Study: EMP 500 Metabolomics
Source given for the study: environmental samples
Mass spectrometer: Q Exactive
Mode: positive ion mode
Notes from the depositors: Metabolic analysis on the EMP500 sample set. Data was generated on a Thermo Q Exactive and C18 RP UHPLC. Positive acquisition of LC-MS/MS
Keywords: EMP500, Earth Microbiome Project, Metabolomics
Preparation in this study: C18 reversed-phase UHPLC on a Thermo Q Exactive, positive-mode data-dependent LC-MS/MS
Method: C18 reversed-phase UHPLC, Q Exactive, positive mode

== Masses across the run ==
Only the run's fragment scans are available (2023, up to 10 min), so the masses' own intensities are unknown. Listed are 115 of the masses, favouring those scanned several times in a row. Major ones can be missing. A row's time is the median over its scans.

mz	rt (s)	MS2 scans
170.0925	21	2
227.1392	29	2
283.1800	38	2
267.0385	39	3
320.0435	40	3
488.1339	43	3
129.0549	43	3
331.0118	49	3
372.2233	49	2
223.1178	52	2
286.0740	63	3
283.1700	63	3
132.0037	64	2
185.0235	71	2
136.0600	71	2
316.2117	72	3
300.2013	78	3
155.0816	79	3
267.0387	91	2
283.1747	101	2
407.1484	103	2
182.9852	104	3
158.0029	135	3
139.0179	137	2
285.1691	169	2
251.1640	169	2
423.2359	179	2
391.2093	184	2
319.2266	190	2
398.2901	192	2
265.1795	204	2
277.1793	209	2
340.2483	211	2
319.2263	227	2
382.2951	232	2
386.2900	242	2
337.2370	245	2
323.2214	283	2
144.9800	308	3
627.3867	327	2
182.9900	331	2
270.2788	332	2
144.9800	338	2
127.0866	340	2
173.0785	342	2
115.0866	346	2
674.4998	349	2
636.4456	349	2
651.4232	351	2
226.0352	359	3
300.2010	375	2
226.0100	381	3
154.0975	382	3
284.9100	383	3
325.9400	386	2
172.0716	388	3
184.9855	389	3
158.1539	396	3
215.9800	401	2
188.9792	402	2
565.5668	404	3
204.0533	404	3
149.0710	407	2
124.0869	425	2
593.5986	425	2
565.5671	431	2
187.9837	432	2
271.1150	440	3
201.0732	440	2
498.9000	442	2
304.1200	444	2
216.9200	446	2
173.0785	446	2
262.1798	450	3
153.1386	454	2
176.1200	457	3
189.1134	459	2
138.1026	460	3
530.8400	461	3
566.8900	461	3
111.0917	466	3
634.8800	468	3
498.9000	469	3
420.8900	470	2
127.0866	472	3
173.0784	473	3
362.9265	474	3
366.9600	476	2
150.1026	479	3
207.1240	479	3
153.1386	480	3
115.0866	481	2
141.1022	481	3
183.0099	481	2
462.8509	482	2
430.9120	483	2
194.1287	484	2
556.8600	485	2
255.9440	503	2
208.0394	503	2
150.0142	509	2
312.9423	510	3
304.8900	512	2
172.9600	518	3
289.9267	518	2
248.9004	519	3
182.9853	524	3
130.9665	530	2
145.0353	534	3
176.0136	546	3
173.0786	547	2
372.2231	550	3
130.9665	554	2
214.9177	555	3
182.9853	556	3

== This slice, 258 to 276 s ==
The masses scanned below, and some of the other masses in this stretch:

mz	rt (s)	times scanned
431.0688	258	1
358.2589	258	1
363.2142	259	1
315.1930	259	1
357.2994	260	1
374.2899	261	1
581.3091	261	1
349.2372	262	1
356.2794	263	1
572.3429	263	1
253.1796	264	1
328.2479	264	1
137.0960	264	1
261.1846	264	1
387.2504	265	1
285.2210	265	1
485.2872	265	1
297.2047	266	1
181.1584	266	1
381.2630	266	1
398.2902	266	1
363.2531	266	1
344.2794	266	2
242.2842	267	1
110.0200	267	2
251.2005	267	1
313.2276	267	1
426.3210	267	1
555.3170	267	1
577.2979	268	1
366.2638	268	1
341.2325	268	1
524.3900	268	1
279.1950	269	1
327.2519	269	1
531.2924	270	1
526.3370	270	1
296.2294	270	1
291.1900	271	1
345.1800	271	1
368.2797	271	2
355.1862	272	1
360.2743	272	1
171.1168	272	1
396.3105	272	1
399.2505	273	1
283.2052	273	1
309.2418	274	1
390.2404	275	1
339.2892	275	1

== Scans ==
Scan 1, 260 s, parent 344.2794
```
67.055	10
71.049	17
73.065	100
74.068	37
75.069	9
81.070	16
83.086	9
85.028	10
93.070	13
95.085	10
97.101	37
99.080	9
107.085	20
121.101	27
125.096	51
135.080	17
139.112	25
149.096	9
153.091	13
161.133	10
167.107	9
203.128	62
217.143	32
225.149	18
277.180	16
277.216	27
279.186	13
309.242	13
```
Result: Likely formula C19H34O4 ([M+NH4]+, ion C19H38NO4+).
Peak assignments: m/z 67.055 C5H7+; m/z 71.049 C4H7O+; m/z 73.065 C4H9O+; m/z 81.070 C6H9+; m/z 83.086 C6H11+; m/z 85.028 C4H5O2+; m/z 93.070 C7H9+; m/z 95.085 C7H11+; m/z 97.101 C7H13+; m/z 99.080 C6H11O+; m/z 107.085 C8H11+; m/z 121.101 C9H13+; m/z 125.096 C8H13O+; m/z 135.080 C9H11O+; m/z 139.112 C9H15O+; m/z 149.096 C10H13O+; m/z 153.091 C9H13O2+; m/z 161.133 C12H17+; m/z 167.107 C10H15O2+; m/z 203.128 C10H19O4+; m/z 217.143 C11H21O4+; m/z 277.216 C18H29O2+; m/z 309.242 C19H33O3+

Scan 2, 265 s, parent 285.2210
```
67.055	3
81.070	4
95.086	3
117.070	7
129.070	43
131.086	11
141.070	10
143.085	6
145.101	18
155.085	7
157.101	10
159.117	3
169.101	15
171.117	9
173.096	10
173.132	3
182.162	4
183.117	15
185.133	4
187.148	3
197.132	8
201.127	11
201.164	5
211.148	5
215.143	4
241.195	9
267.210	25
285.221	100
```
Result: The ion is C20H29O+.
Peak assignments: m/z 67.055 C5H7+; m/z 81.070 C6H9+; m/z 95.086 C7H11+; m/z 117.070 C9H9+; m/z 129.070 C10H9+; m/z 131.086 C10H11+; m/z 141.070 C11H9+; m/z 143.085 C11H11+; m/z 145.101 C11H13+; m/z 155.085 C12H11+; m/z 157.101 C12H13+; m/z 159.117 C12H15+; m/z 169.101 C13H13+; m/z 171.117 C13H15+; m/z 173.096 C12H13O+; m/z 173.132 C13H17+; m/z 183.117 C14H15+; m/z 185.133 C14H17+; m/z 187.148 C14H19+; m/z 197.132 C15H17+; m/z 201.127 C14H17O+; m/z 201.164 C15H21+; m/z 211.148 C16H19+; m/z 215.143 C15H19O+; m/z 241.195 C18H25+; m/z 267.210 C20H27+; m/z 285.221 C20H29O+ (precursor)

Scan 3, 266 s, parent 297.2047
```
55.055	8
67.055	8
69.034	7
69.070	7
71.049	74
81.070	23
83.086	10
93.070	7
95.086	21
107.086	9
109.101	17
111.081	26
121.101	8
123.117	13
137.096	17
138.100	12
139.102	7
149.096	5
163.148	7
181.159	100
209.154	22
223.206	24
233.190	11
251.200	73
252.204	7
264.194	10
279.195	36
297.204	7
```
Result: The ion is C17H29O4+.
Peak assignments: m/z 55.055 C4H7+; m/z 67.055 C5H7+; m/z 69.034 C4H5O+; m/z 69.070 C5H9+; m/z 71.049 C4H7O+; m/z 81.070 C6H9+; m/z 83.086 C6H11+; m/z 93.070 C7H9+; m/z 95.086 C7H11+; m/z 107.086 C8H11+; m/z 109.101 C8H13+; m/z 111.081 C7H11O+; m/z 121.101 C9H13+; m/z 123.117 C9H15+; m/z 137.096 C9H13O+; m/z 149.096 C10H13O+; m/z 163.148 C12H19+; m/z 181.159 C12H21O+; m/z 209.154 C13H21O2+; m/z 223.206 C15H27O+; m/z 233.190 C16H25O+; m/z 251.200 C16H27O2+; m/z 279.195 C17H27O3+; m/z 297.204 C17H29O4+ (precursor)

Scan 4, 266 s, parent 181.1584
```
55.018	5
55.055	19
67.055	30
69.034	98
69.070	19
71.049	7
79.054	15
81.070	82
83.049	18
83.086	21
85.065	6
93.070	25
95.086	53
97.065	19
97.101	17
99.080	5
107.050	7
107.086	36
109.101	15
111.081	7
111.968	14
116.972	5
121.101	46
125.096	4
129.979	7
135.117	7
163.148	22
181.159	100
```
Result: The ion is C12H21O+.
Peak assignments: m/z 55.018 C3H3O+; m/z 55.055 C4H7+; m/z 67.055 C5H7+; m/z 69.034 C4H5O+; m/z 69.070 C5H9+; m/z 71.049 C4H7O+; m/z 79.054 C6H7+; m/z 81.070 C6H9+; m/z 83.049 C5H7O+; m/z 83.086 C6H11+; m/z 85.065 C5H9O+; m/z 93.070 C7H9+; m/z 95.086 C7H11+; m/z 97.065 C6H9O+; m/z 97.101 C7H13+; m/z 99.080 C6H11O+; m/z 107.086 C8H11+; m/z 109.101 C8H13+; m/z 111.081 C7H11O+; m/z 121.101 C9H13+; m/z 125.096 C8H13O+; m/z 135.117 C10H15+; m/z 163.148 C12H19+; m/z 181.159 C12H21O+ (precursor)

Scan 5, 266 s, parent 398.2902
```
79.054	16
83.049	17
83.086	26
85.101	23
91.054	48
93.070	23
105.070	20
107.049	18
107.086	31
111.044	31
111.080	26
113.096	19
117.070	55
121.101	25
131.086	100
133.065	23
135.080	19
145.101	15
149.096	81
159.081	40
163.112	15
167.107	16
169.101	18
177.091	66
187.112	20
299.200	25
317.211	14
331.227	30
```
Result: Likely formula C22H36O5 ([M+NH4]+, ion C22H40NO5+).
Peak assignments: m/z 79.054 C6H7+; m/z 83.049 C5H7O+; m/z 83.086 C6H11+; m/z 85.101 C6H13+; m/z 91.054 C7H7+; m/z 93.070 C7H9+; m/z 105.070 C8H9+; m/z 107.049 C7H7O+; m/z 107.086 C8H11+; m/z 111.044 C6H7O2+; m/z 111.080 C7H11O+; m/z 113.096 C7H13O+; m/z 117.070 C9H9+; m/z 121.101 C9H13+; m/z 131.086 C10H11+; m/z 133.065 C9H9O+; m/z 135.080 C9H11O+; m/z 145.101 C11H13+; m/z 149.096 C10H13O+; m/z 159.081 C11H11O+; m/z 163.112 C11H15O+; m/z 167.107 C10H15O2+; m/z 169.101 C13H13+; m/z 177.091 C11H13O2+; m/z 187.112 C13H15O+; m/z 299.200 C20H27O2+; m/z 317.211 C20H29O3+; m/z 331.227 C21H31O3+

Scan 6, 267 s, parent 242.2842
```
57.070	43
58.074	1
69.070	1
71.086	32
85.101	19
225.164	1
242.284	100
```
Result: The ion is C16H36N+.
Peak assignments: m/z 57.070 C4H9+; m/z 71.086 C5H11+; m/z 85.101 C6H13+; m/z 242.284 C16H36N+ (precursor)

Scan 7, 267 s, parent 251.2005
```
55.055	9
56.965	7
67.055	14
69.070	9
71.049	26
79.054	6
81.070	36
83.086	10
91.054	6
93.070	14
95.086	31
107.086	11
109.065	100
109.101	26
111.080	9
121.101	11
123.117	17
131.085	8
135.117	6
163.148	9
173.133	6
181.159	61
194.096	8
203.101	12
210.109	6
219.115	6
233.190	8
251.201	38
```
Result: The ion is C16H27O2+.
Peak assignments: m/z 55.055 C4H7+; m/z 67.055 C5H7+; m/z 69.070 C5H9+; m/z 71.049 C4H7O+; m/z 79.054 C6H7+; m/z 81.070 C6H9+; m/z 83.086 C6H11+; m/z 91.054 C7H7+; m/z 93.070 C7H9+; m/z 95.086 C7H11+; m/z 107.086 C8H11+; m/z 109.065 C7H9O+; m/z 109.101 C8H13+; m/z 111.080 C7H11O+; m/z 121.101 C9H13+; m/z 123.117 C9H15+; m/z 131.085 C10H11+; m/z 135.117 C10H15+; m/z 163.148 C12H19+; m/z 173.133 C13H17+; m/z 181.159 C12H21O+; m/z 233.190 C16H25O+; m/z 251.201 C16H27O2+ (precursor)

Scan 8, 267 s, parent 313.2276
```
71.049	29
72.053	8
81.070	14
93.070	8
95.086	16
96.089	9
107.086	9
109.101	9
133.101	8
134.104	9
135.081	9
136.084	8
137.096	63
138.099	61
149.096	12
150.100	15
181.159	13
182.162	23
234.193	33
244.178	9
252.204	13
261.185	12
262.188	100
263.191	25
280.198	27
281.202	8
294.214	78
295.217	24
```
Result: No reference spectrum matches. No confident formula. Low-mass fragments fit 133.101 C10H13+, 109.101 C8H13+, 107.086 C8H11+, 95.086 C7H11+, 93.070 C7H9+, 81.070 C6H9+.

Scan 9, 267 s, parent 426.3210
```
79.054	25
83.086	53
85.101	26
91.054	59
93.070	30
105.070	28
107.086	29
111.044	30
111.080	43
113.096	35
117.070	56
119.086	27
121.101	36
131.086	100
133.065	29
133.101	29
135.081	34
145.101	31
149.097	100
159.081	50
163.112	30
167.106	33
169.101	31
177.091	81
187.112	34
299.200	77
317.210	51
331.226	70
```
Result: Likely formula C24H40O5 ([M+NH4]+, ion C24H44NO5+).
Peak assignments: m/z 79.054 C6H7+; m/z 83.086 C6H11+; m/z 85.101 C6H13+; m/z 91.054 C7H7+; m/z 93.070 C7H9+; m/z 105.070 C8H9+; m/z 107.086 C8H11+; m/z 111.044 C6H7O2+; m/z 111.080 C7H11O+; m/z 113.096 C7H13O+; m/z 117.070 C9H9+; m/z 119.086 C9H11+; m/z 121.101 C9H13+; m/z 131.086 C10H11+; m/z 133.065 C9H9O+; m/z 133.101 C10H13+; m/z 135.081 C9H11O+; m/z 145.101 C11H13+; m/z 149.097 C10H13O+; m/z 159.081 C11H11O+; m/z 163.112 C11H15O+; m/z 167.106 C10H15O2+; m/z 169.101 C13H13+; m/z 177.091 C11H13O2+; m/z 187.112 C13H15O+; m/z 331.226 C21H31O3+

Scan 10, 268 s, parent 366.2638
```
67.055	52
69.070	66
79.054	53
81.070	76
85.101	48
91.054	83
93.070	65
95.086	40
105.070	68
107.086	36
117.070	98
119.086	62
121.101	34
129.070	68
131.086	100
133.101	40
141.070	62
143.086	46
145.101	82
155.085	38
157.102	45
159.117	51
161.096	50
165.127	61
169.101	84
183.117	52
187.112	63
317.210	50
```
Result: Likely formula C21H32O4 ([M+NH4]+, ion C21H36NO4+).
Peak assignments: m/z 67.055 C5H7+; m/z 69.070 C5H9+; m/z 79.054 C6H7+; m/z 81.070 C6H9+; m/z 85.101 C6H13+; m/z 91.054 C7H7+; m/z 93.070 C7H9+; m/z 95.086 C7H11+; m/z 105.070 C8H9+; m/z 107.086 C8H11+; m/z 117.070 C9H9+; m/z 119.086 C9H11+; m/z 121.101 C9H13+; m/z 129.070 C10H9+; m/z 131.086 C10H11+; m/z 133.101 C10H13+; m/z 141.070 C11H9+; m/z 143.086 C11H11+; m/z 145.101 C11H13+; m/z 155.085 C12H11+; m/z 157.102 C12H13+; m/z 159.117 C12H15+; m/z 161.096 C11H13O+; m/z 165.127 C11H17O+; m/z 169.101 C13H13+; m/z 183.117 C14H15+; m/z 187.112 C13H15O+; m/z 317.210 C20H29O3+

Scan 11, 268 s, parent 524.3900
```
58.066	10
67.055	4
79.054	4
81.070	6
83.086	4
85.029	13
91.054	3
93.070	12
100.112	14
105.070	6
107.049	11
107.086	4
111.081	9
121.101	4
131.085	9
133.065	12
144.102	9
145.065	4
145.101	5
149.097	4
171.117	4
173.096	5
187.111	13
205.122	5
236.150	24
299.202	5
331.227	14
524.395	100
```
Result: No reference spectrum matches. No confident formula. Low-mass fragments fit 171.117 C13H15+, 149.097 C10H13O+, 145.101 C11H13+, 131.085 C10H11+, 121.101 C9H13+, 107.086 C8H11+, 105.070 C8H9+, 100.112 C6H14N+, 93.070 C7H9+, 91.054 C7H7+, 85.029 C4H5O2+, 83.086 C6H11+, 81.070 C6H9+, 79.054 C6H7+, 67.055 C5H7+, 58.066 C3H8N+.

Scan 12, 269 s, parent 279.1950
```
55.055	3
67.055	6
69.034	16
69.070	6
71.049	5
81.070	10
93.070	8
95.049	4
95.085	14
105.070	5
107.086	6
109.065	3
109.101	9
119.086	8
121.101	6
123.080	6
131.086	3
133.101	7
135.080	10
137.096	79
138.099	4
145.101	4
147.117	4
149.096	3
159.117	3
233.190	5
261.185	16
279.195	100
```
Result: The ion is C17H27O3+.
Peak assignments: m/z 55.055 C4H7+; m/z 67.055 C5H7+; m/z 69.034 C4H5O+; m/z 69.070 C5H9+; m/z 71.049 C4H7O+; m/z 81.070 C6H9+; m/z 93.070 C7H9+; m/z 95.049 C6H7O+; m/z 95.085 C7H11+; m/z 105.070 C8H9+; m/z 107.086 C8H11+; m/z 109.101 C8H13+; m/z 119.086 C9H11+; m/z 121.101 C9H13+; m/z 123.080 C8H11O+; m/z 133.101 C10H13+; m/z 135.080 C9H11O+; m/z 137.096 C9H13O+; m/z 145.101 C11H13+; m/z 147.117 C11H15+; m/z 149.096 C10H13O+; m/z 233.190 C16H25O+; m/z 261.185 C17H25O2+; m/z 279.195 C17H27O3+ (precursor)

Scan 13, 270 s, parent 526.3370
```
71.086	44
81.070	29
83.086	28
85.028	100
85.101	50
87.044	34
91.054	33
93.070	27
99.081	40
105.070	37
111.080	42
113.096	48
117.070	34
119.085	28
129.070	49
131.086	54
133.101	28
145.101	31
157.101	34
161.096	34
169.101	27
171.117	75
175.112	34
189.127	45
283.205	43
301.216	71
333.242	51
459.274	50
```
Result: Likely formula C28H44O8 ([M+NH4]+, ion C28H48NO8+).
Peak assignments: m/z 71.086 C5H11+; m/z 81.070 C6H9+; m/z 83.086 C6H11+; m/z 85.028 C4H5O2+; m/z 85.101 C6H13+; m/z 87.044 C4H7O2+; m/z 91.054 C7H7+; m/z 93.070 C7H9+; m/z 99.081 C6H11O+; m/z 105.070 C8H9+; m/z 111.080 C7H11O+; m/z 113.096 C7H13O+; m/z 117.070 C9H9+; m/z 119.085 C9H11+; m/z 129.070 C10H9+; m/z 131.086 C10H11+; m/z 133.101 C10H13+; m/z 145.101 C11H13+; m/z 157.101 C12H13+; m/z 161.096 C11H13O+; m/z 169.101 C13H13+; m/z 171.117 C13H15+; m/z 175.112 C12H15O+; m/z 189.127 C13H17O+; m/z 283.205 C20H27O+; m/z 301.216 C20H29O2+; m/z 333.242 C21H33O3+; m/z 459.274 C27H39O6+

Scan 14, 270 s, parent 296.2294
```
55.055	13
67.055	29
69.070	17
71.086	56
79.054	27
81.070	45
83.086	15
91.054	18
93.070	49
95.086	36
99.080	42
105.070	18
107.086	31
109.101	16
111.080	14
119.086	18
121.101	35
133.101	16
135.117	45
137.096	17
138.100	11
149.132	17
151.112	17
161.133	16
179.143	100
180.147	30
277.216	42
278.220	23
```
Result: The ion is C18H31O3+. The selected precursor is its M+1 isotope peak.

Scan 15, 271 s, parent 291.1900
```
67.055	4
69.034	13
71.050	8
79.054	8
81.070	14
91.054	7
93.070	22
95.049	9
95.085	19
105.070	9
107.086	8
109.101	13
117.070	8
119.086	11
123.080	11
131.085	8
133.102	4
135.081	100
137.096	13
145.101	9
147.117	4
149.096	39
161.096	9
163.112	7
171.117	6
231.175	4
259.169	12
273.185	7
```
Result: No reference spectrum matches. Candidate ion formulas, none certain: C13H27N2O5+, score 0.12. Low-mass fragments fit 171.117 C13H15+, 145.101 C11H13+, 131.085 C10H11+, 119.086 C9H11+, 117.070 C9H9+, 109.101 C8H13+, 107.086 C8H11+, 105.070 C8H9+, 95.085 C7H11+, 93.070 C7H9+, 91.054 C7H7+, 81.070 C6H9+, 79.054 C6H7+, 71.050 C4H7O+, 69.034 C4H5O+.

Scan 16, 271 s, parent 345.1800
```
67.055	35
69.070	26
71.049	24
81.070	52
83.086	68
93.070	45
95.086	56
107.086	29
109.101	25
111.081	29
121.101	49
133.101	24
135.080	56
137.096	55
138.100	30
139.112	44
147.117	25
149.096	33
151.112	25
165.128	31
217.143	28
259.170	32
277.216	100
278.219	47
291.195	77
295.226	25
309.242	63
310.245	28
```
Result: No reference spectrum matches. No confident formula. Low-mass fragments fit 147.117 C11H15+, 133.101 C10H13+, 121.101 C9H13+, 109.101 C8H13+, 107.086 C8H11+, 95.086 C7H11+, 93.070 C7H9+, 83.086 C6H11+, 81.070 C6H9+, 69.070 C5H9+, 67.055 C5H7+.

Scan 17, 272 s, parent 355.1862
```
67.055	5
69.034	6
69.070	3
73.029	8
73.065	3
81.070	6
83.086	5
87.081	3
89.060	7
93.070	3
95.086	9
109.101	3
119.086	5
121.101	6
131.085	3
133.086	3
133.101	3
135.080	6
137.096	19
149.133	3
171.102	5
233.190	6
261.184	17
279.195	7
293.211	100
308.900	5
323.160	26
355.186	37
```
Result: Ion formula probably C20H28NaO4+. This ion alone may not settle the call.

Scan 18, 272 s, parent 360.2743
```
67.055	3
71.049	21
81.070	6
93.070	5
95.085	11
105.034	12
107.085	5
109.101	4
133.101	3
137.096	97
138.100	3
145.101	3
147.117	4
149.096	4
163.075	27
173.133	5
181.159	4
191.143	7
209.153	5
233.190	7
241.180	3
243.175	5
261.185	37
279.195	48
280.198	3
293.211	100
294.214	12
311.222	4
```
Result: Ion formula probably C19H38NO5+.
Peak assignments: m/z 71.049 C4H7O+; m/z 81.070 C6H9+; m/z 93.070 C7H9+; m/z 95.085 C7H11+; m/z 105.034 C7H5O+; m/z 107.085 C8H11+; m/z 109.101 C8H13+; m/z 137.096 C9H13O+; m/z 149.096 C10H13O+; m/z 163.075 C10H11O2+; m/z 173.133 C13H17+; m/z 181.159 C12H21O+; m/z 191.143 C13H19O+; m/z 233.190 C16H25O+; m/z 243.175 C17H23O+; m/z 261.185 C17H25O2+; m/z 279.195 C17H27O3+; m/z 293.211 C18H29O3+

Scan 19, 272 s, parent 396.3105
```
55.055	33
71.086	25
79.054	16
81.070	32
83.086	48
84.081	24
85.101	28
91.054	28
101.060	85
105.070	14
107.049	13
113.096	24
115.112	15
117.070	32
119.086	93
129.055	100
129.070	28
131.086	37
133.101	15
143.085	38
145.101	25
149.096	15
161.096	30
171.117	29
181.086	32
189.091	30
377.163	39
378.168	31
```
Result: Ion formula probably C23H42NO4+.
Peak assignments: m/z 55.055 C4H7+; m/z 71.086 C5H11+; m/z 79.054 C6H7+; m/z 81.070 C6H9+; m/z 83.086 C6H11+; m/z 84.081 C5H10N+; m/z 85.101 C6H13+; m/z 91.054 C7H7+; m/z 101.060 C5H9O2+; m/z 105.070 C8H9+; m/z 107.049 C7H7O+; m/z 113.096 C7H13O+; m/z 115.112 C7H15O+; m/z 117.070 C9H9+; m/z 119.086 C9H11+; m/z 129.055 C6H9O3+; m/z 129.070 C10H9+; m/z 131.086 C10H11+; m/z 133.101 C10H13+; m/z 143.085 C11H11+; m/z 145.101 C11H13+; m/z 149.096 C10H13O+; m/z 161.096 C11H13O+; m/z 171.117 C13H15+; m/z 181.086 C10H13O3+; m/z 189.091 C12H13O2+

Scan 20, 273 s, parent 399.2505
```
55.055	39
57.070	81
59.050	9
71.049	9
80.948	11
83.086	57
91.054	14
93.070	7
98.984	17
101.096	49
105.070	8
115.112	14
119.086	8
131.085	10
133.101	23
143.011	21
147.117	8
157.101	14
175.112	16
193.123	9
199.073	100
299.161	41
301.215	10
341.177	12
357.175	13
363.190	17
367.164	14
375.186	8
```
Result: Tri(butoxyethyl)phosphate, CCCCOCCOP(=O)(OCCOCCCC)OCCOCCCC; C18H39O7P, [M+H]+. No standard was run. Class: Organic phosphoric acids and derivatives.
Chance of each structure for C18H39O7P [M+H]+: Tri(butoxyethyl)phosphate, CCCCOCCOP(=O)(OCCOCCCC)OCCOCCCC 0.91; none of these 0.09
Peak assignments: m/z 55.055 C4H7+; m/z 57.070 C4H9+ (piece *CCCC); m/z 59.050 C3H7O+; m/z 71.049 C4H7O+; m/z 83.086 C6H11+; m/z 91.054 C7H7+; m/z 93.070 C7H9+; m/z 98.984 H4O4P+; m/z 101.096 C6H13O+ (piece *CCOCCCC); m/z 105.070 C8H9+; m/z 115.112 C7H15O+; m/z 119.086 C9H11+; m/z 131.085 C10H11+; m/z 133.101 C10H13+; m/z 143.011 C2H8O5P+; m/z 147.117 C11H15+; m/z 157.101 C12H13+; m/z 175.112 C12H15O+; m/z 193.123 C12H17O2+; m/z 199.073 C6H16O5P+; m/z 299.161 C12H28O6P+ (piece *OP(=O)(OCCOCCCC)OCCOCCCC)

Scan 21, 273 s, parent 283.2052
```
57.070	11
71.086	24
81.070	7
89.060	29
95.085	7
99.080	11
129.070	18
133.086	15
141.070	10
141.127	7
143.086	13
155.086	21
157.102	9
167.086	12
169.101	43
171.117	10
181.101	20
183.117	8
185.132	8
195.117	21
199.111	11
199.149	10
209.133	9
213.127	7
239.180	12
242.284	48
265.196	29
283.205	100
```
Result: Ion formula probably C20H27O+.
Peak assignments: m/z 57.070 C4H9+; m/z 71.086 C5H11+; m/z 81.070 C6H9+; m/z 95.085 C7H11+; m/z 99.080 C6H11O+; m/z 129.070 C10H9+; m/z 141.070 C11H9+; m/z 141.127 C9H17O+; m/z 143.086 C11H11+; m/z 155.086 C12H11+; m/z 157.102 C12H13+; m/z 167.086 C13H11+; m/z 169.101 C13H13+; m/z 171.117 C13H15+; m/z 181.101 C14H13+; m/z 183.117 C14H15+; m/z 185.132 C14H17+; m/z 195.117 C15H15+; m/z 199.111 C14H15O+; m/z 199.149 C15H19+; m/z 209.133 C16H17+; m/z 213.127 C15H17O+; m/z 239.180 C18H23+; m/z 265.196 C20H25+; m/z 283.205 C20H27O+ (precursor)

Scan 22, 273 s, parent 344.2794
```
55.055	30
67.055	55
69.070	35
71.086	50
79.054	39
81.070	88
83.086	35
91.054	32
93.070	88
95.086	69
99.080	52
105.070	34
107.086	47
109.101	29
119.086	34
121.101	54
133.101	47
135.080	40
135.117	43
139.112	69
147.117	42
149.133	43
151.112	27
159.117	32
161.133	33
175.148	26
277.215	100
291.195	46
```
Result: Likely formula C19H34O4 ([M+NH4]+, ion C19H38NO4+).
Peak assignments: m/z 55.055 C4H7+; m/z 67.055 C5H7+; m/z 69.070 C5H9+; m/z 71.086 C5H11+; m/z 79.054 C6H7+; m/z 81.070 C6H9+; m/z 83.086 C6H11+; m/z 91.054 C7H7+; m/z 93.070 C7H9+; m/z 95.086 C7H11+; m/z 99.080 C6H11O+; m/z 105.070 C8H9+; m/z 107.086 C8H11+; m/z 109.101 C8H13+; m/z 119.086 C9H11+; m/z 121.101 C9H13+; m/z 133.101 C10H13+; m/z 135.080 C9H11O+; m/z 135.117 C10H15+; m/z 139.112 C9H15O+; m/z 147.117 C11H15+; m/z 149.133 C11H17+; m/z 151.112 C10H15O+; m/z 159.117 C12H15+; m/z 161.133 C12H17+; m/z 175.148 C13H19+; m/z 277.215 C18H29O2+

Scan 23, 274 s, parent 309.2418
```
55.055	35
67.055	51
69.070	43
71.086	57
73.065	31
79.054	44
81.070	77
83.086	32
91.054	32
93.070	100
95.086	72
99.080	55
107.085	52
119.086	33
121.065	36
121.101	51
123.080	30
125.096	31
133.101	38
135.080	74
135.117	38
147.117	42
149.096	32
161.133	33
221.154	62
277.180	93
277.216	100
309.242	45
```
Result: The ion is C19H33O3+.
Peak assignments: m/z 55.055 C4H7+; m/z 67.055 C5H7+; m/z 69.070 C5H9+; m/z 71.086 C5H11+; m/z 73.065 C4H9O+; m/z 79.054 C6H7+; m/z 81.070 C6H9+; m/z 83.086 C6H11+; m/z 91.054 C7H7+; m/z 93.070 C7H9+; m/z 95.086 C7H11+; m/z 99.080 C6H11O+; m/z 107.085 C8H11+; m/z 119.086 C9H11+; m/z 121.065 C8H9O+; m/z 121.101 C9H13+; m/z 123.080 C8H11O+; m/z 125.096 C8H13O+; m/z 133.101 C10H13+; m/z 135.080 C9H11O+; m/z 135.117 C10H15+; m/z 147.117 C11H15+; m/z 149.096 C10H13O+; m/z 161.133 C12H17+; m/z 221.154 C14H21O2+; m/z 277.216 C18H29O2+; m/z 309.242 C19H33O3+ (precursor)

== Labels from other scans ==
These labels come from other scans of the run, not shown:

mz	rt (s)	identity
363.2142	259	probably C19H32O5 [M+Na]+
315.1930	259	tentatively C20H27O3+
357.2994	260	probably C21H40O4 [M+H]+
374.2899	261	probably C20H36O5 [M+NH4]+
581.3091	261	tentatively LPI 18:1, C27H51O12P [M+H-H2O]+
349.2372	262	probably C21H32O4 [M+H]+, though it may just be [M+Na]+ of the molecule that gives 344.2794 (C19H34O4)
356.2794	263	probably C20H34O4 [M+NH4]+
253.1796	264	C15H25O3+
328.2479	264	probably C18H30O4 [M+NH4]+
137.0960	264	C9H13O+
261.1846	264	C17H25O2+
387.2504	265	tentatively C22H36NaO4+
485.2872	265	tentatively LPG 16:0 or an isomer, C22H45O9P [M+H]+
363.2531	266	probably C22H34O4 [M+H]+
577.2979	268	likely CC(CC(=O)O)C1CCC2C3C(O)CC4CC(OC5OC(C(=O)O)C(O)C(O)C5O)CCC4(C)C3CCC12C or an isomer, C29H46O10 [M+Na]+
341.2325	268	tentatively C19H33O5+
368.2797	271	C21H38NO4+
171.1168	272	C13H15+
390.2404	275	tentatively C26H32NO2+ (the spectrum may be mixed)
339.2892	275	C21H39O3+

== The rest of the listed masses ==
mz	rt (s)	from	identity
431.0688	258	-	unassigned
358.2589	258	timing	probably [M+NH4]+ of the molecule that gives 363.2142 (C19H32O5)
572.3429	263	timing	probably [M+NH4]+ of the molecule that gives 577.2979 (C29H46O10)
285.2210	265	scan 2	C20H29O+
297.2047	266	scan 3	C17H29O4+
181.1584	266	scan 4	C12H21O+
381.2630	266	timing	probably [M+H]+ of the molecule that gives 398.2902 (C22H36O5)
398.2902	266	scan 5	probably C22H36O5 [M+NH4]+
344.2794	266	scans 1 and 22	probably C19H34O4 [M+NH4]+
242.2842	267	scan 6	C16H36N+
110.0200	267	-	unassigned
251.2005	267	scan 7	C16H27O2+
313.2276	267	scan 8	unassigned
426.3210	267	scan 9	probably C24H40O5 [M+NH4]+
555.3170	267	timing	probably [M+H]+ of the molecule that gives 577.2979 (C29H46O10)
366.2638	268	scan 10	probably C21H32O4 [M+NH4]+
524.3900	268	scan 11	unassigned
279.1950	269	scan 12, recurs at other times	C17H27O3+ (perhaps background, or a peak's tail)
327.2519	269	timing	probably [M+H]+ of the molecule that gives 344.2794 (C19H34O4)
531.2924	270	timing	probably [M+Na]+ of the molecule that gives 526.3370 (C28H44O8)
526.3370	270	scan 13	probably C28H44O8 [M+NH4]+
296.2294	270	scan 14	perhaps an isotope peak of C18H31O3+
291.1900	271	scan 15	unassigned
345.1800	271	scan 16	unassigned
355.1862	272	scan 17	tentatively C20H28NaO4+
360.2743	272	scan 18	tentatively C19H38NO5+
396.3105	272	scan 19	tentatively C23H42NO4+
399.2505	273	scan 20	Tri(butoxyethyl)phosphate, C18H39O7P [M+H]+, usually a lab contaminant
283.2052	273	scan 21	tentatively C20H27O+
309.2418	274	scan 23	C19H33O3+

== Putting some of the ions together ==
- At 259 s, 2 masses probably come from one molecule, C19H32O5: 363.2142 [M+Na]+ and 358.2589 [M+NH4]+.
- At 266 s, 2 masses probably come from one molecule, C22H36O5: 398.2902 [M+NH4]+ and 381.2630 [M+H]+.
- At 266 s, 2 masses probably come from one molecule, C19H34O4: 344.2794 [M+NH4]+ and 327.2519 [M+H]+.
- At 268 s, 3 masses probably come from one molecule, likely CC(CC(=O)O)C1CCC2C3C(O)CC4CC(OC5OC(C(=O)O)C(O)C(O)C5O)CCC4(C)C3CCC12C or an isomer (C29H46O10): 577.2979 [M+Na]+, 555.3170 [M+H]+ and 572.3429 [M+NH4]+.
- At 270 s, 2 masses probably come from one molecule, C28H44O8: 526.3370 [M+NH4]+ and 531.2924 [M+Na]+.